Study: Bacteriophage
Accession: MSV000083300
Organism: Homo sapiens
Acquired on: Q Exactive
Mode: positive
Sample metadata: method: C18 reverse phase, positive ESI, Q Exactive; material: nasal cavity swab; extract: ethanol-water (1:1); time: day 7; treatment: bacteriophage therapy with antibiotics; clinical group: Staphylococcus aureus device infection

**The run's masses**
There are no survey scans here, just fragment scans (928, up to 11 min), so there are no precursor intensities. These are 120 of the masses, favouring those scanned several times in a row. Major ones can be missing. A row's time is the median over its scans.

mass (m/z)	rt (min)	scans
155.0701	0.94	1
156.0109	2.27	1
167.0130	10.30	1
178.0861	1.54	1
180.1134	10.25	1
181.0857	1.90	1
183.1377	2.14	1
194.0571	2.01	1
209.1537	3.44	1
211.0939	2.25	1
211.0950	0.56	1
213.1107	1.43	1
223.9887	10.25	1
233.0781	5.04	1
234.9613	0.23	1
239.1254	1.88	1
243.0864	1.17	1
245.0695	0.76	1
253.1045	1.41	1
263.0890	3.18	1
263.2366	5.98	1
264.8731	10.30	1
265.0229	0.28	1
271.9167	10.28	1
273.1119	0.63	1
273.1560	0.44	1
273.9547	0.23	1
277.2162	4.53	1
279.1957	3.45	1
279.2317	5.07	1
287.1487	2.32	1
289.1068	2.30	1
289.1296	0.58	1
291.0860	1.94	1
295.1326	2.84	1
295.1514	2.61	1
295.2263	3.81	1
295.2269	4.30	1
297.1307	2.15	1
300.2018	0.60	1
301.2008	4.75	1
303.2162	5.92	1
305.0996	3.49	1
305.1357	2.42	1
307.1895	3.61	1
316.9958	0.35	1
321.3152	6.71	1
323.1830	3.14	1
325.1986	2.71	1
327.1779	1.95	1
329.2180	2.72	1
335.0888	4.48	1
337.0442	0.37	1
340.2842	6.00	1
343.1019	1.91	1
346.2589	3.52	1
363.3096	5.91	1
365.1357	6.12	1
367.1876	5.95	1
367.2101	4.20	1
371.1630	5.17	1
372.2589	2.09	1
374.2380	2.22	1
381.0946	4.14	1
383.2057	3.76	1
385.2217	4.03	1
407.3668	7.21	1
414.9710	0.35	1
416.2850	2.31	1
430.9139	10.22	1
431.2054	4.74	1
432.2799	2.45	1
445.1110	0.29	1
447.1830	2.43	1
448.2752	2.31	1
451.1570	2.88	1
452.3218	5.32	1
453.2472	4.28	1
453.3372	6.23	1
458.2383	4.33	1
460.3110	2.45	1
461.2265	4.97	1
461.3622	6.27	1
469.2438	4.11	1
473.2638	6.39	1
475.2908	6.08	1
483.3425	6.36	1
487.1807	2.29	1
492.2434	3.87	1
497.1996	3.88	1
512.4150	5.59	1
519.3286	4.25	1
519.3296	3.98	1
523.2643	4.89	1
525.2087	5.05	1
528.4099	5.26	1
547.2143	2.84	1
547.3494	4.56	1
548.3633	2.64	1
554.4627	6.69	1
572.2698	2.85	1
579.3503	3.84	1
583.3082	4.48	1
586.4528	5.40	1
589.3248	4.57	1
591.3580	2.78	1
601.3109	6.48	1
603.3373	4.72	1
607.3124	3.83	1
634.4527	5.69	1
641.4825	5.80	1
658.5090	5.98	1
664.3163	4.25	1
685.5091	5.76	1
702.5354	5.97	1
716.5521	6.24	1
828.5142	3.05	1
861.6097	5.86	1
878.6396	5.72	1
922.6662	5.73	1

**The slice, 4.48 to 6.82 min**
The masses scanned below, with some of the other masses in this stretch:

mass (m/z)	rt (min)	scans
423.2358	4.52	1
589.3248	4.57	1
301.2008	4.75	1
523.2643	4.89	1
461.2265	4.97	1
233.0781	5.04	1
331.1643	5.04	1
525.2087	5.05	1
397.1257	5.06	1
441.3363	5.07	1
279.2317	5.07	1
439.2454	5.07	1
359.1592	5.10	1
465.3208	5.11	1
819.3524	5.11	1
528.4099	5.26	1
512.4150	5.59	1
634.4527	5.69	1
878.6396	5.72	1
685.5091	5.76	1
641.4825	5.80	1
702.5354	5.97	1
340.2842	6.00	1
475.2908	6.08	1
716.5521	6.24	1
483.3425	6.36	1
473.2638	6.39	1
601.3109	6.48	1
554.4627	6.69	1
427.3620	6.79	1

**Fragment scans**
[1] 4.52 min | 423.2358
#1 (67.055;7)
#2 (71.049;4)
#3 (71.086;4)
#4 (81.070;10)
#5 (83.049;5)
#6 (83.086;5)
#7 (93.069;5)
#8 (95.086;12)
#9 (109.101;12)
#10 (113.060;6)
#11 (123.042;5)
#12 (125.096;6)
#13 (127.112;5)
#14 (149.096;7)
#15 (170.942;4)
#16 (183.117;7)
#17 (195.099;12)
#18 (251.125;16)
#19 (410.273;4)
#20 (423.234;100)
Best ion formula, uncertain: C21H36NaO7+. This scan alone may not settle the call. (p = 0.69).
Annotated peaks: 67.055 C5H7+ | 71.049 C4H7O+ | 71.086 C5H11+ | 81.070 C6H9+ | 83.049 C5H7O+ | 83.086 C6H11+ | 93.069 C7H9+ | 95.086 C7H11+ | 109.101 C8H13+ | 113.060 C6H9O2+ | 123.042 C5H8NaO2+ | 125.096 C8H13O+ | 127.112 C8H15O+ | 149.096 C10H13O+ | 183.117 C14H15+ | 195.099 C9H16NaO3+ | 251.125 C12H20NaO4+ (C9H16O3 lost) | 423.234 C21H36NaO7+ (precursor)

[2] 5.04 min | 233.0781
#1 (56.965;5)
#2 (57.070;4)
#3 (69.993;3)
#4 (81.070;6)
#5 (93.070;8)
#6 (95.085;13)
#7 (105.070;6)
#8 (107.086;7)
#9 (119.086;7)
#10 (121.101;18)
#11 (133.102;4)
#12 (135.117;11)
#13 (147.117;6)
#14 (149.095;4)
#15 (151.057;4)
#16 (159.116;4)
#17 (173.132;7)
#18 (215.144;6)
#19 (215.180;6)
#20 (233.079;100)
C11H14NaO4+; most likely C11H14O4 as [M+Na]+. No structure assigned. (p = 0.88).
Annotated peaks: 57.070 C4H9+ (C7H5NaO4 lost) | 81.070 C6H9+ (C5H5NaO4 lost) | 93.070 C7H9+ (C4H5NaO4 lost) | 95.085 C7H11+ (C4H3NaO4 lost) | 105.070 C8H9+ (C3H5NaO4 lost) | 107.086 C8H11+ (C3H3NaO4 lost) | 119.086 C9H11+ (C2H3NaO4 lost) | 121.101 C9H13+ (C2HNaO4 lost) | 149.095 C10H13O+ (CHNaO3 lost) | 233.079 C11H14NaO4+ (precursor)

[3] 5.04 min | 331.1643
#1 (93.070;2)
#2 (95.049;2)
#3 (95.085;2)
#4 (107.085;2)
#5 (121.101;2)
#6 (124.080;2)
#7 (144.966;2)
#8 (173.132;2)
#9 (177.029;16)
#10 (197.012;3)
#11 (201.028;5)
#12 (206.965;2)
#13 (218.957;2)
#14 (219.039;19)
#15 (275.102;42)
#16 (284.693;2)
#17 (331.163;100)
C14H29NaO5P+; most likely C14H29O5P as [M+Na]+. No structure assigned. (p = 0.85).
Possible structures for C14H29O5P [M+Na]+ (probability): butyl 2-dibutoxyphosphorylacetate, CCCCOC(=O)CP(=O)(OCCCC)OCCCC: 0.27 | other: 0.73
Annotated peaks: 93.070 C7H9+ | 95.085 C7H11+ | 121.101 C9H13+ | 144.966 C2H3NaO4P+ (C12H26O lost) | 173.132 C13H17+ | 177.029 C4H11NaO4P+ (C10H18O lost) | 201.028 C6H11NaO4P+ (C8H18O lost) | 219.039 C6H13NaO5P+ (C8H16 lost) | 275.102 C10H21NaO5P+ (C4H8 lost) | 331.163 C14H29NaO5P+ (precursor)

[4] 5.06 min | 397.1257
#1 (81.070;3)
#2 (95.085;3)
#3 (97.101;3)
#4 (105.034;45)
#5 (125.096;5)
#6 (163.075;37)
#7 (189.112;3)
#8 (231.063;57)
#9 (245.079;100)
C20H22NaO7+; most likely C20H22O7 as [M+Na]+. No structure assigned. (p = 0.74).
Annotated peaks: 105.034 C7H5O+ | 125.096 C8H13O+ | 163.075 C10H11O2+ | 231.063 C11H12NaO4+ (C9H10O3 lost) | 245.079 C12H14NaO4+ (C8H8O3 lost)

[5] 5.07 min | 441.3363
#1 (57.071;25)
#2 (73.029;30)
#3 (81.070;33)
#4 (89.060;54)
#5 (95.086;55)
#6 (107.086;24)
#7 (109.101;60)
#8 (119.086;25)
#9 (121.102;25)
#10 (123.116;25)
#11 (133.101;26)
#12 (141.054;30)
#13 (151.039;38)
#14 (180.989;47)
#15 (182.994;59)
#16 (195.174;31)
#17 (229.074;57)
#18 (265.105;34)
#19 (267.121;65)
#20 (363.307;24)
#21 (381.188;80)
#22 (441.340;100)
Best ion formula, uncertain: C29H45O3+. (p = 0.71).
Annotated peaks: 57.071 C4H9+ | 73.029 C3H5O2+ | 81.070 C6H9+ | 95.086 C7H11+ | 107.086 C8H11+ | 109.101 C8H13+ | 119.086 C9H11+ | 121.102 C9H13+ | 123.116 C9H15+ | 133.101 C10H13+ | 141.054 C7H9O3+ | 151.039 C8H7O3+ | 195.174 C13H23O+ | 441.340 C29H45O3+ (precursor)

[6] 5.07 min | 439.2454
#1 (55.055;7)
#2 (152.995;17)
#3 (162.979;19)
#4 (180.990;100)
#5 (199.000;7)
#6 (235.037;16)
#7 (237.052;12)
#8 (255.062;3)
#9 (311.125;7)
C20H40O8P+; most likely C20H39O8P as [M+H]+. No structure assigned. (p = 0.79).
Possible structures for C20H39O8P [M+H]+ (probability): CCCCOC(=O)C(CC(=O)OCCCCO)P(=O)(OCCCC)OCCCC (in silico): 0.12 | CCCCOC(=O)C(CC(=O)OCC(O)CC)P(=O)(OCCCC)OCCCC (in silico): 0.03 | other: 0.85
Annotated peaks: 55.055 C4H7+ | 152.995 C3H6O5P+ | 162.979 C4H4O5P+ | 180.990 C4H6O6P+ | 199.000 C4H8O7P+ | 235.037 C8H12O6P+ | 237.052 C8H14O6P+ | 311.125 C12H24O7P+ (C8H16O lost)

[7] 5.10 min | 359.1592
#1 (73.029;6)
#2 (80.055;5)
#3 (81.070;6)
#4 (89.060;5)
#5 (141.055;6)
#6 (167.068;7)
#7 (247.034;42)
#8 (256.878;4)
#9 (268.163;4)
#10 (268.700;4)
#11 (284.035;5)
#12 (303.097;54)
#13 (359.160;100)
Mass differences fit C4H8 to 303.097. By mass alone: 141.055 C7H9O3+, 89.060 C4H9O2+, 81.070 C6H9+, 73.029 C3H5O2+. Candidate ion formulas, none certain: C19H23N2O5+, score 0.34; C15H29NaO6P+, score 0.29. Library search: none.

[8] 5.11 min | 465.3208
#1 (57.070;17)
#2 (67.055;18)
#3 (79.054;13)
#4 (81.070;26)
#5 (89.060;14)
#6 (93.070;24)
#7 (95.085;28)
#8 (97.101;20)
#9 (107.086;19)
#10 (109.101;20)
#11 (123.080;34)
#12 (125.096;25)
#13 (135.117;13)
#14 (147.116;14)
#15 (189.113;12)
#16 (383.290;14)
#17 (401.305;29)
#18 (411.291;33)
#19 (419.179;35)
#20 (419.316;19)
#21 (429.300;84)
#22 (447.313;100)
The ion is C27H45O6+. (p = 0.97).
Annotated peaks: 57.070 C4H9+ | 67.055 C5H7+ | 79.054 C6H7+ | 81.070 C6H9+ | 93.070 C7H9+ | 95.085 C7H11+ | 97.101 C7H13+ | 107.086 C8H11+ | 109.101 C8H13+ | 123.080 C8H11O+ | 125.096 C8H13O+ | 135.117 C10H15+ | 147.116 C11H15+ | 401.305 C26H41O3+ (CH2O2 + H2O lost) | 419.316 C26H43O4+ (CH2O2 lost) | 429.300 C27H41O4+ (2 H2O lost)

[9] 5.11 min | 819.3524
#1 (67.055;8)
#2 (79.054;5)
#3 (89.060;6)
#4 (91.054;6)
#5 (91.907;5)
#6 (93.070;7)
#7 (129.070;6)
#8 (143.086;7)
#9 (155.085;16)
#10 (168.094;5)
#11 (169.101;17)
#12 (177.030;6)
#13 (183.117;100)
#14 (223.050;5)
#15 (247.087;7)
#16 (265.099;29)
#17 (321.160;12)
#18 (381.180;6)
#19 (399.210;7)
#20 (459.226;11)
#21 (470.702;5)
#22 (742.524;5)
By mass alone: 169.101 C13H13+, 155.085 C12H11+, 129.070 C10H9+, 93.070 C7H9+, 91.054 C7H7+, 89.060 C4H9O2+, 79.054 C6H7+, 67.055 C5H7+. No formula scored well. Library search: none.

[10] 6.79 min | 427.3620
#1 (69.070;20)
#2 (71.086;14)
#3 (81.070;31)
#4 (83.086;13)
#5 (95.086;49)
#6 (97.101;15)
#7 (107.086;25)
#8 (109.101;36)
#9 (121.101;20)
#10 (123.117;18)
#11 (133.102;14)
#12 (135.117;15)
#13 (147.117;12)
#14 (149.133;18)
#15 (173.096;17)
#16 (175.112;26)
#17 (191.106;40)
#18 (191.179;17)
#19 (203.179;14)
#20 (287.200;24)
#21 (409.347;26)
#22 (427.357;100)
By mass alone: 149.133 C11H17+, 147.117 C11H15+, 135.117 C10H15+, 133.102 C10H13+, 123.117 C9H15+, 121.101 C9H13+, 109.101 C8H13+, 107.086 C8H11+, 97.101 C7H13+, 95.086 C7H11+, 83.086 C6H11+, 81.070 C6H9+, 71.086 C5H11+, 69.070 C5H9+. No formula scored well. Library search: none.

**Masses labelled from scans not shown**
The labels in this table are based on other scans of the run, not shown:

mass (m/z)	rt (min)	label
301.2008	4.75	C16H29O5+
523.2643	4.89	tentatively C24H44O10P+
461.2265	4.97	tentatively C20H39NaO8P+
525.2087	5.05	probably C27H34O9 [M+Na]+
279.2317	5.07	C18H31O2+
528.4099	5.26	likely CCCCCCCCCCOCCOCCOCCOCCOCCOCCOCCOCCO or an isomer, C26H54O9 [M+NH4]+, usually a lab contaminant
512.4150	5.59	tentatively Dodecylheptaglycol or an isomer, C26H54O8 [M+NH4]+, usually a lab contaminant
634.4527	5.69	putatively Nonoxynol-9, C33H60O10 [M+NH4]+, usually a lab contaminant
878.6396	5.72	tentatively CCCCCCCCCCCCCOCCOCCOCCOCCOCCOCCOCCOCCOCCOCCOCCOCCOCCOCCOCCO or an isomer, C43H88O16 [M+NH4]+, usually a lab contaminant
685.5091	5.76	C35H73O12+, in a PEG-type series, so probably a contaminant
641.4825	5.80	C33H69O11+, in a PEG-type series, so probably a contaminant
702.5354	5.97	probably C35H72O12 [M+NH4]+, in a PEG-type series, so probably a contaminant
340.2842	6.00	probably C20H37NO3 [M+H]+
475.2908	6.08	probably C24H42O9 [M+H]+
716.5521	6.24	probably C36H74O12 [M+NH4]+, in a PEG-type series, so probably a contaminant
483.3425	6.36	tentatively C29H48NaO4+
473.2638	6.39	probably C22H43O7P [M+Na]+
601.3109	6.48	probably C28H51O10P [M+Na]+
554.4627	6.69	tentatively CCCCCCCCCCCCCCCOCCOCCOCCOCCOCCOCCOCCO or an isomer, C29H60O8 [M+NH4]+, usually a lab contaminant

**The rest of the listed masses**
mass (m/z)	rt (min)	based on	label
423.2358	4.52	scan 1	tentatively C21H36NaO7+
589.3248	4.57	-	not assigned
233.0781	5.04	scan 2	probably C11H14O4 [M+Na]+
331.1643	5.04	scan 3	probably C14H29O5P [M+Na]+
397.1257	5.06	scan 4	probably C20H22O7 [M+Na]+
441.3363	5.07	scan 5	tentatively C29H45O3+
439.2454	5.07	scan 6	probably C20H39O8P [M+H]+
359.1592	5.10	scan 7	not assigned
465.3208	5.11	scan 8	C27H45O6+
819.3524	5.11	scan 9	not assigned
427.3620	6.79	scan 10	not assigned